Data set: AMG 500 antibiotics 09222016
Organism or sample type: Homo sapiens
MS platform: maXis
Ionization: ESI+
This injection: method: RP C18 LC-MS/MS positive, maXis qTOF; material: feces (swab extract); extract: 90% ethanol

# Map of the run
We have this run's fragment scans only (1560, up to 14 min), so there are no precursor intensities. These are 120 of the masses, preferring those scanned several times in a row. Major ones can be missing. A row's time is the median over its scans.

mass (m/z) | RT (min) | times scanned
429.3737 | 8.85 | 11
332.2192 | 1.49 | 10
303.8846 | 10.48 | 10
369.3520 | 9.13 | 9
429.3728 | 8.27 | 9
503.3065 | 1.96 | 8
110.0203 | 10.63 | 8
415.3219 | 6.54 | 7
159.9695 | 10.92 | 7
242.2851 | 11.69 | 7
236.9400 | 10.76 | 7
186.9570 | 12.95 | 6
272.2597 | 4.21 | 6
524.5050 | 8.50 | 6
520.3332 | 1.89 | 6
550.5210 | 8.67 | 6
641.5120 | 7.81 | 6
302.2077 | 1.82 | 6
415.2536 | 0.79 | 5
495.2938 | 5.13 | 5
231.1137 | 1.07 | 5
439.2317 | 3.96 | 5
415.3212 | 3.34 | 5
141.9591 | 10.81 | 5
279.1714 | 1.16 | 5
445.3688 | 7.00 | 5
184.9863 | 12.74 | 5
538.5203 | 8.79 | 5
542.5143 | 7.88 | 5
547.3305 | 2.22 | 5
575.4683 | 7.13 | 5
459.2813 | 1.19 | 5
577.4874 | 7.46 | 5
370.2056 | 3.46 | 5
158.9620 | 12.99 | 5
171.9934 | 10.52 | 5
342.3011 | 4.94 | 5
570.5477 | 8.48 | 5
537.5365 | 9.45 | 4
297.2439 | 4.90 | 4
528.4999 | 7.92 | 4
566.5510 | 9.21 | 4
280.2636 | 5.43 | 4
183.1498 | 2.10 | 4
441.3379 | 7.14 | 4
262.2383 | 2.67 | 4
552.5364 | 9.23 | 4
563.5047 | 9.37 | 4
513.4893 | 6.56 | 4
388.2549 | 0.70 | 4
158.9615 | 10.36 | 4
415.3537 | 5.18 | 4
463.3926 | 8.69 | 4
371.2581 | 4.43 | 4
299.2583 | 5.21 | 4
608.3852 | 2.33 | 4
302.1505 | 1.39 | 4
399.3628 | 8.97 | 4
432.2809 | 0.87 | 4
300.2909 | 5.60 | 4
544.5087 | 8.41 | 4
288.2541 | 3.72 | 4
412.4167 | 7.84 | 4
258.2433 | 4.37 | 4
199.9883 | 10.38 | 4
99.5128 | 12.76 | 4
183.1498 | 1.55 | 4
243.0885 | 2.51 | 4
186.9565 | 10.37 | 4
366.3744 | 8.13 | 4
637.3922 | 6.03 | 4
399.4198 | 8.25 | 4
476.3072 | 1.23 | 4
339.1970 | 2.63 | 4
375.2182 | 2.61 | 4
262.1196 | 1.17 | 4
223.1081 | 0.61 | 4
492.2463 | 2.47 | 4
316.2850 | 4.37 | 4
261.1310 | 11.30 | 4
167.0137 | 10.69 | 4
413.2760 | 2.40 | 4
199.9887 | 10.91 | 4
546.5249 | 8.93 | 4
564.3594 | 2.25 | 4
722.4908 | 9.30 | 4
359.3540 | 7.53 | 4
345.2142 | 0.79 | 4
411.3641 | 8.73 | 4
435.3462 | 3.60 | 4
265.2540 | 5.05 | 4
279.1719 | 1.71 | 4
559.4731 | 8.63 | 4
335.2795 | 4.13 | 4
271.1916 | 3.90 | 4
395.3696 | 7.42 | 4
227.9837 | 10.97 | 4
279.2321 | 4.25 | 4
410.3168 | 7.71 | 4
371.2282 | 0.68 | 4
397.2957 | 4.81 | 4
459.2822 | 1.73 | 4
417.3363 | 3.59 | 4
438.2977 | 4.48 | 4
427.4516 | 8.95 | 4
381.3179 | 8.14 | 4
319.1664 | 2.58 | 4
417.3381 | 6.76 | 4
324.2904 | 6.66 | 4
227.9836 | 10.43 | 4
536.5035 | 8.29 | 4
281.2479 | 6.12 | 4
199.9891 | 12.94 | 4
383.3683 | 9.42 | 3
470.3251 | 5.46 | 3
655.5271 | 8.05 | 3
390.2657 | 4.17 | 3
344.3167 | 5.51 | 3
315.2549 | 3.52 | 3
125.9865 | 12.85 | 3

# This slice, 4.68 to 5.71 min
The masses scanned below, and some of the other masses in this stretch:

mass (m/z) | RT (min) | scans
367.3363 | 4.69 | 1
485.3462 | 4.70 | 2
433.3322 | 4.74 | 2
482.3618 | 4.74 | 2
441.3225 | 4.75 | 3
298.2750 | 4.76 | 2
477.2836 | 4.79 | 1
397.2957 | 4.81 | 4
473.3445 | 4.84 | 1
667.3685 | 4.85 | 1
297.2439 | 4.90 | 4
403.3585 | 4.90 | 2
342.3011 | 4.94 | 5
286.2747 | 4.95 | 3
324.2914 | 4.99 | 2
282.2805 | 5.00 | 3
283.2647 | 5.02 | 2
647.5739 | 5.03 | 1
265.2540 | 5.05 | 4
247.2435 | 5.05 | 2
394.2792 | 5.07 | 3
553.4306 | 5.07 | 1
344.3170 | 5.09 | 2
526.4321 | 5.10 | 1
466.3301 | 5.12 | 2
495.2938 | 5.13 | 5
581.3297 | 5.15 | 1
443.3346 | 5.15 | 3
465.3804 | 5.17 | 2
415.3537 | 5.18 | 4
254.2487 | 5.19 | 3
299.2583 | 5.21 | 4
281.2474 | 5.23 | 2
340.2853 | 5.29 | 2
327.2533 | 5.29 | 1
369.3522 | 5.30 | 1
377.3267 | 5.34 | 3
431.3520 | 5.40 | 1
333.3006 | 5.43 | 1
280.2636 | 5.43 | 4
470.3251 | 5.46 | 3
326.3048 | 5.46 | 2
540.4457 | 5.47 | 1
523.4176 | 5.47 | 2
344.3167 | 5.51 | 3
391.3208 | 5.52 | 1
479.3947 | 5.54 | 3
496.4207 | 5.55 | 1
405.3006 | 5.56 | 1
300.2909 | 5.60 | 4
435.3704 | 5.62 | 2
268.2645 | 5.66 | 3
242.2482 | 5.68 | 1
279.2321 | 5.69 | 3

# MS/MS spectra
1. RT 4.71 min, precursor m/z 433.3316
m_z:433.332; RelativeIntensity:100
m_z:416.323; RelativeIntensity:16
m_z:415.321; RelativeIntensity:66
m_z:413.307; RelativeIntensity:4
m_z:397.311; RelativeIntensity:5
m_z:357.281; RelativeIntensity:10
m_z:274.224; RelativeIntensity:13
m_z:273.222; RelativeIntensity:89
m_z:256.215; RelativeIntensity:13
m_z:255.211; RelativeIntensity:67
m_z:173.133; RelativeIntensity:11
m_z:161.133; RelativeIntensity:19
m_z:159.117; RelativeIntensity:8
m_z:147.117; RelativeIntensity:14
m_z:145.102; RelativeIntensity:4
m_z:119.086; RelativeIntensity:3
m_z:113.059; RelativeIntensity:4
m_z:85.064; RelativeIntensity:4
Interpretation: The ion is C27H45O4+. (p = 1.00).
Assigned peaks:
85.064 = C5H9O+
113.059 = C6H9O2+
145.102 = C11H13+
147.117 = C11H15+
159.117 = C12H15+
161.133 = C12H17+
173.133 = C13H17+
255.211 = C19H27+
273.222 = C19H29O+
357.281 = C24H37O2+ (loss of C3H8O2)
397.311 = C27H41O2+ (loss of 2 H2O)
415.321 = C27H43O3+ (loss of H2O)
433.332 = precursor

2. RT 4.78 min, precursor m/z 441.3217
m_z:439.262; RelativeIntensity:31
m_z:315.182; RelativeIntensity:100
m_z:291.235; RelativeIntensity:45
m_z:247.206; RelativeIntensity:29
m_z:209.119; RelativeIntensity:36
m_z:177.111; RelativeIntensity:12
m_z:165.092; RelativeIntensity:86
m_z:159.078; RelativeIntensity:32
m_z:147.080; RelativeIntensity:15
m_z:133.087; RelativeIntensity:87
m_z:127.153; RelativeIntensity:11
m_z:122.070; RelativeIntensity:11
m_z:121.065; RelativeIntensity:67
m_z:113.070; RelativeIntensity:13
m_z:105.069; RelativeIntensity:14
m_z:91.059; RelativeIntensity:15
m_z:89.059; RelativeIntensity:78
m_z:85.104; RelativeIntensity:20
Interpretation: Likely formula C25H44O6 ([M+H]+, ion C25H45O6+). (p = 0.93). Likely class: Benzene and substituted derivatives.
Assigned peaks:
105.069 = C8H9+
121.065 = C8H9O+
147.080 = C10H11O+
165.092 = C10H13O2+
247.206 = C17H27O+
315.182 = C16H27O6+
Candidates for C25H44O6 [M+H]+, with the chance of each:
CCCCCCC(C)(C)c1ccc(OCCOCCOCCOCCOCCO)cc1, p=0.23
CCCCCCCCCc1ccc(OCCOCCOCCOCCOCCO)cc1, p=0.22
none of these, p=0.55

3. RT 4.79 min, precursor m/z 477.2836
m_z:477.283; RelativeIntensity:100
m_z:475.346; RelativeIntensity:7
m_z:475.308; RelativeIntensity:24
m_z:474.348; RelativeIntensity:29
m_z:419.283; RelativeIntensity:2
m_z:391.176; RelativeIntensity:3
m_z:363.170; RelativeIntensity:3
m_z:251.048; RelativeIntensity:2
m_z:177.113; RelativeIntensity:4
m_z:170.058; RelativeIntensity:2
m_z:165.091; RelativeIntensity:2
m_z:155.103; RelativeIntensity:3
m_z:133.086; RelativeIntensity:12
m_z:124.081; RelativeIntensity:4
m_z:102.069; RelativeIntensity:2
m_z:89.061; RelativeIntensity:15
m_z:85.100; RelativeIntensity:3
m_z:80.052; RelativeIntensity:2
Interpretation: By mass alone: 89.061 C4H9O2+, 85.100 C6H13+. Commonly read as 89.061 (polyethylene glycol unit), though other structures fit. No confident formula. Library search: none.

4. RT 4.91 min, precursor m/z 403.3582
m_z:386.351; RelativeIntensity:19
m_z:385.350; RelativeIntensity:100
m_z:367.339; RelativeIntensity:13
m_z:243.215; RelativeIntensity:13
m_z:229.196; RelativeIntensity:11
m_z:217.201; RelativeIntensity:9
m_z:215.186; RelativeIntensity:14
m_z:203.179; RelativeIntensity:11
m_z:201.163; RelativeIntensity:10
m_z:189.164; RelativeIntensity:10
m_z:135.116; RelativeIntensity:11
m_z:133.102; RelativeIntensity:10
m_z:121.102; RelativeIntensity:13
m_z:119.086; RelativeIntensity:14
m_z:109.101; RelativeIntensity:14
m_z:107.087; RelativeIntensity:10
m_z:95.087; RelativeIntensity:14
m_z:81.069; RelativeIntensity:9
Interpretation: The ion is C27H47O2+.

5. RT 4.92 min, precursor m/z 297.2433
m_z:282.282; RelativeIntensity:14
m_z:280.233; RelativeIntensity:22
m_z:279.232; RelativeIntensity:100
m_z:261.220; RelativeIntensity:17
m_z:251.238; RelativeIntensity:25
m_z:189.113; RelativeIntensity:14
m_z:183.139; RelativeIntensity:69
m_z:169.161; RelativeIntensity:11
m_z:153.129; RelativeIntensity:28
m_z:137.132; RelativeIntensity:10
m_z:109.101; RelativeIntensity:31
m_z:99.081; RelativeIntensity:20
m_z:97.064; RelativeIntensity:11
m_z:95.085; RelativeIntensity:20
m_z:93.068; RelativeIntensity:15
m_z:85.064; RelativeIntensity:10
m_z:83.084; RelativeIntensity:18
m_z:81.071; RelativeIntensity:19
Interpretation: Likely formula C18H32O3 ([M+H]+, ion C18H33O3+). (p = 0.81).
Assigned peaks:
81.071 = C6H9+
85.064 = C5H9O+
95.085 = C7H11+
97.064 = C6H9O+
99.081 = C6H11O+
109.101 = C8H13+
137.132 = C10H17+
183.139 = C11H19O2+
251.238 = C17H31O+ (loss of CH2O2)
261.220 = C18H29O+ (loss of 2 H2O)
279.232 = C18H31O2+ (loss of H2O)

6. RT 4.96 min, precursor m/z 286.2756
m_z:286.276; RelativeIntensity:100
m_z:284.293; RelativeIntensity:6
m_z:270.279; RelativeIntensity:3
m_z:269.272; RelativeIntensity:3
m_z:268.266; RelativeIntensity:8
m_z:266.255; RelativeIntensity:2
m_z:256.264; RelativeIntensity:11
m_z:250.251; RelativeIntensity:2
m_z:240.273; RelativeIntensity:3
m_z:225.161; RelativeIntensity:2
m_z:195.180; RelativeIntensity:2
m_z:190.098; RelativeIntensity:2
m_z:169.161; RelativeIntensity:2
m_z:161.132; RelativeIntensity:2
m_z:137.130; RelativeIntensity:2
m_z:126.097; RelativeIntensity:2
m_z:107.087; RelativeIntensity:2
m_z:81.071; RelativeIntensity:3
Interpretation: The ion is C17H36NO2+.

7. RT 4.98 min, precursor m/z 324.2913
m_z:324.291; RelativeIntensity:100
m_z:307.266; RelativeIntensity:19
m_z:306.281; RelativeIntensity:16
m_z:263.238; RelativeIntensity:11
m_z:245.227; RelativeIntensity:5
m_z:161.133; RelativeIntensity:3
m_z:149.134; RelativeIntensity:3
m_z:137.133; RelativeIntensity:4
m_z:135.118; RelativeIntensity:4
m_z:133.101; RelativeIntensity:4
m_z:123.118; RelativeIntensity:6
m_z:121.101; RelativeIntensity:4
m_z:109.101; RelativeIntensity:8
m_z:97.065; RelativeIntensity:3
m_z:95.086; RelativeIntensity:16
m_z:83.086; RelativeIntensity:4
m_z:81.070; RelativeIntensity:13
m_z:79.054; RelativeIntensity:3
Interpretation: The ion is C20H38NO2+. (p = 1.00).
Assigned peaks:
79.054 = C6H7+
81.070 = C6H9+
83.086 = C6H11+
95.086 = C7H11+
97.065 = C6H9O+
109.101 = C8H13+
121.101 = C9H13+
123.118 = C9H15+
133.101 = C10H13+
137.133 = C10H17+
161.133 = C12H17+
245.227 = C18H29+
263.238 = C18H31O+ (loss of C2H7NO)
306.281 = C20H36NO+ (loss of H2O)
307.266 = C20H35O2+ (loss of NH3)
324.291 = precursor

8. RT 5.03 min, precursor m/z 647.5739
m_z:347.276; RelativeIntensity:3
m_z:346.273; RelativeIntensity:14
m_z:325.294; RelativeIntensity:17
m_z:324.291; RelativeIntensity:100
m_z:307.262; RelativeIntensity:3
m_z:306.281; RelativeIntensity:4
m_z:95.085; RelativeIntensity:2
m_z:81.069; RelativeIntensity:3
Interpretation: Tentative composition C40H75N2O4+. (p = 0.62).
Assigned peaks:
324.291 = C20H38NO2+
346.273 = C22H36NO2+

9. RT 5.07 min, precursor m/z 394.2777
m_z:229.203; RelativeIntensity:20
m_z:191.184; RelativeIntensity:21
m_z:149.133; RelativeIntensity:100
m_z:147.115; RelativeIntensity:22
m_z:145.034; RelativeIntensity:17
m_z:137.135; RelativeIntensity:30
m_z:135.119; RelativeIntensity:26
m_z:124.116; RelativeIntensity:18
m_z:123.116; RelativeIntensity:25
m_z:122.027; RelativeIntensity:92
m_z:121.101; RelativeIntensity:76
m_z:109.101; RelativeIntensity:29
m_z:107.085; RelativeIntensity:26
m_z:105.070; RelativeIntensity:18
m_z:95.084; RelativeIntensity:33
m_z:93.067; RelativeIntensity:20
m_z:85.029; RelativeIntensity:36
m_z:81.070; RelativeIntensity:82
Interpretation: Tentative composition C23H40NO2S+. (p = 0.58).
Assigned peaks:
81.070 = C6H9+
85.029 = C4H5O2+
105.070 = C8H9+
107.085 = C8H11+
109.101 = C8H13+
121.101 = C9H13+
122.027 = C3H8NO2S+
123.116 = C9H15+
149.133 = C11H17+
Candidates for C23H39NO2S [M+H]+, with the chance of each:
S-geranylgeranyl-cysteine, CC(C)=CCCC(C)=CCCC(C)=CCCC(C)=CCSCC(N)C(=O)O, p=0.39
none of these, p=0.61

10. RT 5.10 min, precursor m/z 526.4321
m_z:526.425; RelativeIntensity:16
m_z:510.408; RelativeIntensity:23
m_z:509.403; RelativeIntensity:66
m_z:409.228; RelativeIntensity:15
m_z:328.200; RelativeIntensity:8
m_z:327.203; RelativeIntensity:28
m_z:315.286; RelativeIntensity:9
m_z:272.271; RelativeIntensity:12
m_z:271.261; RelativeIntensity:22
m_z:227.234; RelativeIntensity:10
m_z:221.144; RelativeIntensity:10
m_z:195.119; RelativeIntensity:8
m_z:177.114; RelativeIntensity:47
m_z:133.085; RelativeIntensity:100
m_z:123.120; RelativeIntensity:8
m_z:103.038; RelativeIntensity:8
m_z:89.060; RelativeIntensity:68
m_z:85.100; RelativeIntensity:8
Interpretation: Likely formula C27H56O8 ([M+NH4]+, ion C27H60NO8+). (p = 0.95). Likely class: Organooxygen compounds.
Assigned peaks:
103.038 = C4H7O3+
327.203 = C14H31O8+
509.403 = C27H57O8+ (loss of NH3)
Candidates for C27H56O8 [M+NH4]+, with the chance of each:
CCCCCCCCCCCCCOCCOCCOCCOCCOCCOCCOCCO, p=0.23
CC(C)CCCCCCCCCCOCCOCCOCCOCCOCCOCCOCCO, p=0.15
none of these, p=0.62

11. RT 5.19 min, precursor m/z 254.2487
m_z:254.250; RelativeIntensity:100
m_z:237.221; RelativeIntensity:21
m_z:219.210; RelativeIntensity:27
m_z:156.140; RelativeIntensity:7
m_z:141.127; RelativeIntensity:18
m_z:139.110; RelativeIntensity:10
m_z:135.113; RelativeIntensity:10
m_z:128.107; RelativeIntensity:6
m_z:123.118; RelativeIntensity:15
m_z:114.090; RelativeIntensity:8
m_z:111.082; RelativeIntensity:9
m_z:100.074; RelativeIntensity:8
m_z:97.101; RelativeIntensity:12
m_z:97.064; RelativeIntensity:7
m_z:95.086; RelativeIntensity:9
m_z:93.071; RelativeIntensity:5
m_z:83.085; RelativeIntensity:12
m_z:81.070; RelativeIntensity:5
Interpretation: The ion is C16H32NO+. (p = 0.97).
Assigned peaks:
81.070 = C6H9+
83.085 = C6H11+
93.071 = C7H9+
95.086 = C7H11+
97.064 = C6H9O+
97.101 = C7H13+
111.082 = C7H11O+
123.118 = C9H15+
128.107 = C7H14NO+
141.127 = C9H17O+
219.210 = C16H27+ (loss of H2O + NH3)
237.221 = C16H29O+ (loss of NH3)
254.250 = precursor

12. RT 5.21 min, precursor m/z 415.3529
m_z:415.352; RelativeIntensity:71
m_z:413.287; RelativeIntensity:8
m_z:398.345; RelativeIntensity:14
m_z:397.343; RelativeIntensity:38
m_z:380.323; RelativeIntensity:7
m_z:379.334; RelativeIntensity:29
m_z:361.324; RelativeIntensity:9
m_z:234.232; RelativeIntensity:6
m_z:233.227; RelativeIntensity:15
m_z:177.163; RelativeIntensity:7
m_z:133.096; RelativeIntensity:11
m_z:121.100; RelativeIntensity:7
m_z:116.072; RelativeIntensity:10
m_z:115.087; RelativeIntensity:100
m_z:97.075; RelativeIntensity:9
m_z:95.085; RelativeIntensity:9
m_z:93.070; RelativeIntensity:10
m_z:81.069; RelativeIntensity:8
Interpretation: Likely formula C23H46N2O4 ([M+H]+, ion C23H47N2O4+). (p = 0.94).
Assigned peaks:
81.069 = C6H9+
93.070 = C7H9+
95.085 = C7H11+
97.075 = C5H9N2+
115.087 = C5H11N2O+
121.100 = C9H13+
133.096 = C5H13N2O2+
177.163 = C13H21+
361.324 = C23H41N2O+ (loss of 3 H2O)
379.334 = C23H43N2O2+ (loss of 2 H2O)
397.343 = C23H45N2O3+ (loss of H2O)
415.352 = precursor
Candidates for C23H46N2O4 [M+H]+, with the chance of each:
3-hydroxyoctadecanoyl ornithine, CCCCCCCCCCCCCCCC(O)CC(=O)NC(CCCN)C(=O)O, p=0.11
none of these, p=0.89

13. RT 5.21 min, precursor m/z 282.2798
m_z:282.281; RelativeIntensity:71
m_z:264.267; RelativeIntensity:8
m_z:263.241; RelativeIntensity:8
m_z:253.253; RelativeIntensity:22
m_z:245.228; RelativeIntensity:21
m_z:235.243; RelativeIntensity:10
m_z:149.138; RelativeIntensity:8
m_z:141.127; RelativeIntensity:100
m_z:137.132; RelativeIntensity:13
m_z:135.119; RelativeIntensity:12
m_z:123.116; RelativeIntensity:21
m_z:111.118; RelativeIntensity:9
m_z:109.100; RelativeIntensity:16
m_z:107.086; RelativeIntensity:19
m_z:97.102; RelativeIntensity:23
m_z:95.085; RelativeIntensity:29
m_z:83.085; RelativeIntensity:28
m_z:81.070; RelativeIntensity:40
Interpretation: The ion is C18H36NO+. (p = 0.98).
Assigned peaks:
81.070 = C6H9+
83.085 = C6H11+
95.085 = C7H11+
97.102 = C7H13+
107.086 = C8H11+
109.100 = C8H13+
123.116 = C9H15+
137.132 = C10H17+
141.127 = C9H17O+
235.243 = C17H31+ (loss of CH5NO)
253.253 = C17H33O+ (loss of CH3N)
264.267 = C18H34N+ (loss of H2O)
282.281 = precursor

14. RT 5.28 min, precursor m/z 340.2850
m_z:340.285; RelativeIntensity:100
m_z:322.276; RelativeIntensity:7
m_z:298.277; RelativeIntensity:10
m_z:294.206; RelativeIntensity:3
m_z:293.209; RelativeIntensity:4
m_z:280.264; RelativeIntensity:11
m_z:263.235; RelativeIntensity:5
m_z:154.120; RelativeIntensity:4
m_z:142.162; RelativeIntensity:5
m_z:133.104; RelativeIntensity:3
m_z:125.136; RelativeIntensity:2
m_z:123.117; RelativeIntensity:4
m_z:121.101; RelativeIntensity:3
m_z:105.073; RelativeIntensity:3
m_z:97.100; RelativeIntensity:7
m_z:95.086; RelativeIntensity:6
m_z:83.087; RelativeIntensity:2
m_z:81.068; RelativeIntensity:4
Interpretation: The ion is C20H38NO3+.

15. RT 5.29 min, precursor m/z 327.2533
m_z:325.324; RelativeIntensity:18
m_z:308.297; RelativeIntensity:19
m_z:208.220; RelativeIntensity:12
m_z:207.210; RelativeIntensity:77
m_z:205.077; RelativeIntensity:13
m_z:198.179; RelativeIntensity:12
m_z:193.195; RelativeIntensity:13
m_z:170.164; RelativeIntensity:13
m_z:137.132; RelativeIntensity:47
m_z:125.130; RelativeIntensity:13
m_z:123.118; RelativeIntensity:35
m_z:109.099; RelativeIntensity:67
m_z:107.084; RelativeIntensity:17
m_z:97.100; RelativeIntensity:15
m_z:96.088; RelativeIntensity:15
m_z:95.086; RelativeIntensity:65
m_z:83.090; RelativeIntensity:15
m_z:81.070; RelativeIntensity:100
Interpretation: The ion is C19H35O4+. (p = 0.98).
Assigned peaks:
81.070 = C6H9+
95.086 = C7H11+
123.118 = C9H15+
137.132 = C10H17+
193.195 = C14H25+
207.210 = C15H27+

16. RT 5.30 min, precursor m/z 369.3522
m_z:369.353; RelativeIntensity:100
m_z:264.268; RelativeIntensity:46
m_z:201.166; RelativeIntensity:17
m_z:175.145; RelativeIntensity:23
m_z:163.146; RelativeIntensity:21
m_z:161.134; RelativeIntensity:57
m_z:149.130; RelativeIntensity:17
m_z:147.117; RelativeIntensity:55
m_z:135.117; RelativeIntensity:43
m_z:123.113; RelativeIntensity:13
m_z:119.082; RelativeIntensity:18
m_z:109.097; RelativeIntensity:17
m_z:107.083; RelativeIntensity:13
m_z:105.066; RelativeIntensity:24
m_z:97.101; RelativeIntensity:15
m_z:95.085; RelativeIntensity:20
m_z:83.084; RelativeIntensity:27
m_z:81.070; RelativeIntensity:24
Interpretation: By mass alone: 147.117 C11H15+, 135.117 C10H15+, 97.101 C7H13+, 81.070 C6H9+. No confident formula. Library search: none.

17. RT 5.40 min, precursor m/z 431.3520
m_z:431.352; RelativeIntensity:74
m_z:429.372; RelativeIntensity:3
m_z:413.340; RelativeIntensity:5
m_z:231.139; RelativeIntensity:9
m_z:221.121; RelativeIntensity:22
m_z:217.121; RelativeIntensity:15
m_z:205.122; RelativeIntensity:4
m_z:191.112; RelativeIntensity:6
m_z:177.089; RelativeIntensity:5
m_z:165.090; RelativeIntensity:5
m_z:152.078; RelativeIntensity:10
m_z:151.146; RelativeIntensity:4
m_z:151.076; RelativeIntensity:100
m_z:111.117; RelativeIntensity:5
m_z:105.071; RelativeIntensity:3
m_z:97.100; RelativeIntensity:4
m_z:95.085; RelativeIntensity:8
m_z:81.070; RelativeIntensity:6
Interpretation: The ion is C28H47O3+. (p = 1.00). Likely class: Prenol lipids.
Assigned peaks:
81.070 = C6H9+
95.085 = C7H11+
97.100 = C7H13+
111.117 = C8H15+
151.076 = C9H11O2+
165.090 = C10H13O2+
217.121 = C14H17O2+
231.139 = C15H19O2+
413.340 = C28H45O2+ (loss of H2O)
431.352 = precursor

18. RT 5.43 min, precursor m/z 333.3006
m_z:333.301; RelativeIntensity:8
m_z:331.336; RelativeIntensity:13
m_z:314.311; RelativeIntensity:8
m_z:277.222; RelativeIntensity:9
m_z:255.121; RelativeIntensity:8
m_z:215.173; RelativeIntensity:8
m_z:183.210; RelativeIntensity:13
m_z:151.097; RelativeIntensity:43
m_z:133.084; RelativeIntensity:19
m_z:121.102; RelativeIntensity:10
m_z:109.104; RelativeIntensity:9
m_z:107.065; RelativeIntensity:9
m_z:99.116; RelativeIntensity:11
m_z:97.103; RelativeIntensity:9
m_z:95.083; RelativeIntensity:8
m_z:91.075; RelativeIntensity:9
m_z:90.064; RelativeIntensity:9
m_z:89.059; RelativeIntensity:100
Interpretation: Likely formula C19H40O4 ([M+H]+, ion C19H41O4+). (p = 0.94). Likely class: Organooxygen compounds.
Assigned peaks:
91.075 = C4H11O2+
99.116 = C7H15+
121.102 = C9H13+
151.097 = C6H15O4+
183.210 = C13H27+
333.301 = precursor
Candidates for C19H40O4 [M+H]+, with the chance of each:
2-[2-(2-tridecoxyethoxy)ethoxy]ethanol, CCCCCCCCCCCCCOCCOCCOCCO, p=0.43
2-[2-[2-(2-pentyloctoxy)ethoxy]ethoxy]ethanol, CCCCCCC(CCCCC)COCCOCCOCCO, p=0.03
none of these, p=0.54

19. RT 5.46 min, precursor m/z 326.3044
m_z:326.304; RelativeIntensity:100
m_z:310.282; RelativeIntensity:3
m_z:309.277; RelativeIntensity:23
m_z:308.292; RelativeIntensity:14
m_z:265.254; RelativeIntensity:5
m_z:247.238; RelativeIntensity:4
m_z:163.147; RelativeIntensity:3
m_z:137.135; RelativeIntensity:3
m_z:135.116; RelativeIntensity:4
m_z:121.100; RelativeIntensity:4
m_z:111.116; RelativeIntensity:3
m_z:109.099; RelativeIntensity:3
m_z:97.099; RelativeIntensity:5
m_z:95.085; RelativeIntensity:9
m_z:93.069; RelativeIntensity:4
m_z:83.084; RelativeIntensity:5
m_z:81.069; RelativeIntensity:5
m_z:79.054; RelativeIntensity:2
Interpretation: The ion is C20H40NO2+. (p = 1.00). Likely class: Organonitrogen compounds.
Assigned peaks:
79.054 = C6H7+
81.069 = C6H9+
95.085 = C7H11+
111.116 = C8H15+
121.100 = C9H13+
135.116 = C10H15+
163.147 = C12H19+
265.254 = C18H33O+ (loss of C2H7NO)
309.277 = C20H37O2+ (loss of NH3)
326.304 = precursor

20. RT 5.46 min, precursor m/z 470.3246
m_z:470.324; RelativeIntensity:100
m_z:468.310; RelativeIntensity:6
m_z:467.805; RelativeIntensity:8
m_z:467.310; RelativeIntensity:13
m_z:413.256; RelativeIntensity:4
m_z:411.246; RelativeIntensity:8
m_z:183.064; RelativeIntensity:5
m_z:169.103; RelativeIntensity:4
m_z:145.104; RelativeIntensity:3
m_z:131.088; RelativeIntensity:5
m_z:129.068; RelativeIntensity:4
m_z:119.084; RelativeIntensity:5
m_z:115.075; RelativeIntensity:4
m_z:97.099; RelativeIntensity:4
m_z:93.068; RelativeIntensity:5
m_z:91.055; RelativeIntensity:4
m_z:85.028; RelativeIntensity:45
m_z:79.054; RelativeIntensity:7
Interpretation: Tentative composition C29H44NO4+. A better scan would help confirm this. (p = 0.74).
Assigned peaks:
79.054 = C6H7+
85.028 = C4H5O2+
91.055 = C7H7+
115.075 = C6H11O2+
169.103 = C13H13+
183.064 = C9H11O4+
470.324 = precursor

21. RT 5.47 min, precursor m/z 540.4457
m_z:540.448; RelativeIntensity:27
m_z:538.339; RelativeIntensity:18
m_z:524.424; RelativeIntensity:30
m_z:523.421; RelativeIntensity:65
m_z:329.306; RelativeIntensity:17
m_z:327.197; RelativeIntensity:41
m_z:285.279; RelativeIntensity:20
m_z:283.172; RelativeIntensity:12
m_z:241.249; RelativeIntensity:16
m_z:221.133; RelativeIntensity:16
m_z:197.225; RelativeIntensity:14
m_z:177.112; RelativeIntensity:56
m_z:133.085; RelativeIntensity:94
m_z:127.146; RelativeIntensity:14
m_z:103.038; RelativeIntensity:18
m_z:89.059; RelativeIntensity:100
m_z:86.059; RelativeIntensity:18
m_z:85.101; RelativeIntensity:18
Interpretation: Likely formula C28H58O8 ([M+NH4]+, ion C28H62NO8+). (p = 0.95). Likely class: Organooxygen compounds.
Assigned peaks:
85.101 = C6H13+
103.038 = C4H7O3+
197.225 = C14H29+
285.279 = C18H37O2+
523.421 = C28H59O8+ (loss of NH3)
540.448 = precursor
Candidates for C28H58O8 [M+NH4]+, with the chance of each:
CCCCCCCCCCCCCCOCCOCCOCCOCCOCCOCCOCCO, p=0.52
none of these, p=0.48

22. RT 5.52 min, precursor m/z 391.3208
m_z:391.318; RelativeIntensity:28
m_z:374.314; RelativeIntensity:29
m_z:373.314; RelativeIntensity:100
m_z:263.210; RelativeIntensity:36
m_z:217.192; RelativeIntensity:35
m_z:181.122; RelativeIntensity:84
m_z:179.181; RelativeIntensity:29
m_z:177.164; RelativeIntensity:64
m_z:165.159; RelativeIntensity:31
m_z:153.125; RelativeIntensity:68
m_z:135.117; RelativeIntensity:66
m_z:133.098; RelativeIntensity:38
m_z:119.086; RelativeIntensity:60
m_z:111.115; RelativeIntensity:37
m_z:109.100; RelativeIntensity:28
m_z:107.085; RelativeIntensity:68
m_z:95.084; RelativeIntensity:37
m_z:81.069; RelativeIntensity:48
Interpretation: The ion is C25H43O3+.

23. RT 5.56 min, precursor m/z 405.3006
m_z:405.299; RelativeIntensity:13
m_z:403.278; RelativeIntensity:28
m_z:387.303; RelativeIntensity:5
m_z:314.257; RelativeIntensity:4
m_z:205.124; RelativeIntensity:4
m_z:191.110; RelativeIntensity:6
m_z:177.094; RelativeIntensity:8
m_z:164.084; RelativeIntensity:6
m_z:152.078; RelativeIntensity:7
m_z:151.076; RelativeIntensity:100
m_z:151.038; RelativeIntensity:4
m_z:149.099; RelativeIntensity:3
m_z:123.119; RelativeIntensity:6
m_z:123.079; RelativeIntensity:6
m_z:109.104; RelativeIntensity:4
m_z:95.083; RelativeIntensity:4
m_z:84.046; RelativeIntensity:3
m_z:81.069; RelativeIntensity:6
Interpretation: Tentative composition C25H41O4+. (p = 0.55).
Assigned peaks:
151.038 = C8H7O3+
151.076 = C9H11O2+
205.124 = C13H17O2+
405.299 = precursor
Candidates for C25H40O4 [M+H]+, with the chance of each:
11'-Carboxy-gamma-chromanol, Cc1c(O)cc2c(c1C)OC(C)(CCCC(C)CCCC(C)CCC(=O)O)CC2, p=0.22
methyl 2,4-dimethoxy-6-pentadec-8-enylbenzoate, CCCCCCC=CCCCCCCCc1cc(OC)cc(OC)c1C(=O)OC, p=0.04
none of these, p=0.74

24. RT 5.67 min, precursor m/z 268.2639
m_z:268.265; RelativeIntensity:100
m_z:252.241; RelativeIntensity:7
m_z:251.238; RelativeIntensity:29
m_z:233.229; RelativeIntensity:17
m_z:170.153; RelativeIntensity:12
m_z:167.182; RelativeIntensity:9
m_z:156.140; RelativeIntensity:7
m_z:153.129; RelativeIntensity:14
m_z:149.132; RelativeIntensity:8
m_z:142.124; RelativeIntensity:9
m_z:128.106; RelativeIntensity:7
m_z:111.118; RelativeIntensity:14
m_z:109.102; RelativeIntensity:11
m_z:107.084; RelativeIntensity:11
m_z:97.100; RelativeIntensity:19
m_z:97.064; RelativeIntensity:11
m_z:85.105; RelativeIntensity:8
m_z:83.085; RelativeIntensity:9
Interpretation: Neutral losses: NH3 to 251.238. By mass alone: 111.118 C8H15+, 109.102 C8H13+, 97.100 C7H13+, 83.085 C6H11+. No confident formula. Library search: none.

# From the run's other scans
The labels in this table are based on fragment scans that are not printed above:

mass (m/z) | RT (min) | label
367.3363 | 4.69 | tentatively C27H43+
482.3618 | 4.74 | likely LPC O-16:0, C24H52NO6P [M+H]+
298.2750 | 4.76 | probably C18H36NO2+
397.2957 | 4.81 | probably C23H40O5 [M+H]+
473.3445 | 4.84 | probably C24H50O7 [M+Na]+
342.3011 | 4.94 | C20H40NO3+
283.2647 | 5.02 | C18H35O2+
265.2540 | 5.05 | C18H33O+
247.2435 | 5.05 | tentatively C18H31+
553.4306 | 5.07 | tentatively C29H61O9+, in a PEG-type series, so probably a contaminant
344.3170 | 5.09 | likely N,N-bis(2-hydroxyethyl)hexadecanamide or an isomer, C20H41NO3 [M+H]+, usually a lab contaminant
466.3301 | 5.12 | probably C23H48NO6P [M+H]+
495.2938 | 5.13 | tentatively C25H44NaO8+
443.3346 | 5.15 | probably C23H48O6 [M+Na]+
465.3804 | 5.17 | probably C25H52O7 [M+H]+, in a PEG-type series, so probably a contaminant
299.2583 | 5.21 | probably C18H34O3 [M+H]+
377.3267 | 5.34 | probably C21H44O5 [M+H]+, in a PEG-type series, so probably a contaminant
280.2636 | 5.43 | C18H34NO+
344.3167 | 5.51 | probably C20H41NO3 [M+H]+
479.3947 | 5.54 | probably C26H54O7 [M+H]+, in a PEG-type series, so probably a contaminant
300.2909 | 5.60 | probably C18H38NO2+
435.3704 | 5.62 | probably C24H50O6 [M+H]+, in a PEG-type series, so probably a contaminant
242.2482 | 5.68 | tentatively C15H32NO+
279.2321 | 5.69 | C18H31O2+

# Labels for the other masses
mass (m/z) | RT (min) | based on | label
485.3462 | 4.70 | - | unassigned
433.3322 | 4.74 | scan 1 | C27H45O4+
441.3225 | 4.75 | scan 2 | probably C25H44O6 [M+H]+
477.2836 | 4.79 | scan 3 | unassigned
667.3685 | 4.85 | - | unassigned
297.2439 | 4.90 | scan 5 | probably C18H32O3 [M+H]+
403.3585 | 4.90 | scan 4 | probably C27H47O2+
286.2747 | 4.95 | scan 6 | probably C17H36NO2+
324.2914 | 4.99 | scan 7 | C20H38NO2+
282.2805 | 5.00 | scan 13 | C18H36NO+
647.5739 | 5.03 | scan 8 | tentatively C40H75N2O4+
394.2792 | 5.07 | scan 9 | tentatively C23H40NO2S+
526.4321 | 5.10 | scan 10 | probably C27H56O8 [M+NH4]+
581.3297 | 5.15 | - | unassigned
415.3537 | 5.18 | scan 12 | probably C23H46N2O4 [M+H]+
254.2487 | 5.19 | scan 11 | C16H32NO+
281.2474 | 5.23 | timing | probably [M+H-H2O]+ of the molecule that gives 299.2583 (C18H34O3)
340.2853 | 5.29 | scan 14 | probably C20H38NO3+
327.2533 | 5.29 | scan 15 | C19H35O4+
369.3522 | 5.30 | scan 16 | unassigned
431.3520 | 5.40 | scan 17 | C28H47O3+
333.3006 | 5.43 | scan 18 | probably C19H40O4 [M+H]+, in a PEG-type series, so probably a contaminant
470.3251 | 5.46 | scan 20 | tentatively C29H44NO4+
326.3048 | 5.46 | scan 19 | C20H40NO2+
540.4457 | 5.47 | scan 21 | probably C28H58O8 [M+NH4]+
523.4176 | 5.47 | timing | probably [M+H]+ of the molecule that gives 540.4457 (C28H58O8)
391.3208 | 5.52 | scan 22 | probably C25H43O3+
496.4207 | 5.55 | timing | probably [M+NH4]+ of the molecule that gives 479.3947 (C26H54O7), in a PEG-type series, so probably a contaminant
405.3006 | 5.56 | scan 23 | tentatively C25H41O4+
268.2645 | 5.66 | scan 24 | unassigned

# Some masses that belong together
- At 5.21 min, 2 masses probably come from one molecule, C18H34O3: 299.2583 [M+H]+ and 281.2474 [M+H-H2O]+.
- At 5.47 min, 2 masses probably come from one molecule, C28H58O8: 540.4457 [M+NH4]+ and 523.4176 [M+H]+.
- At 5.54 min, 2 masses probably come from one molecule, C26H54O7, in a PEG-type series, so probably a contaminant: 479.3947 [M+H]+ and 496.4207 [M+NH4]+.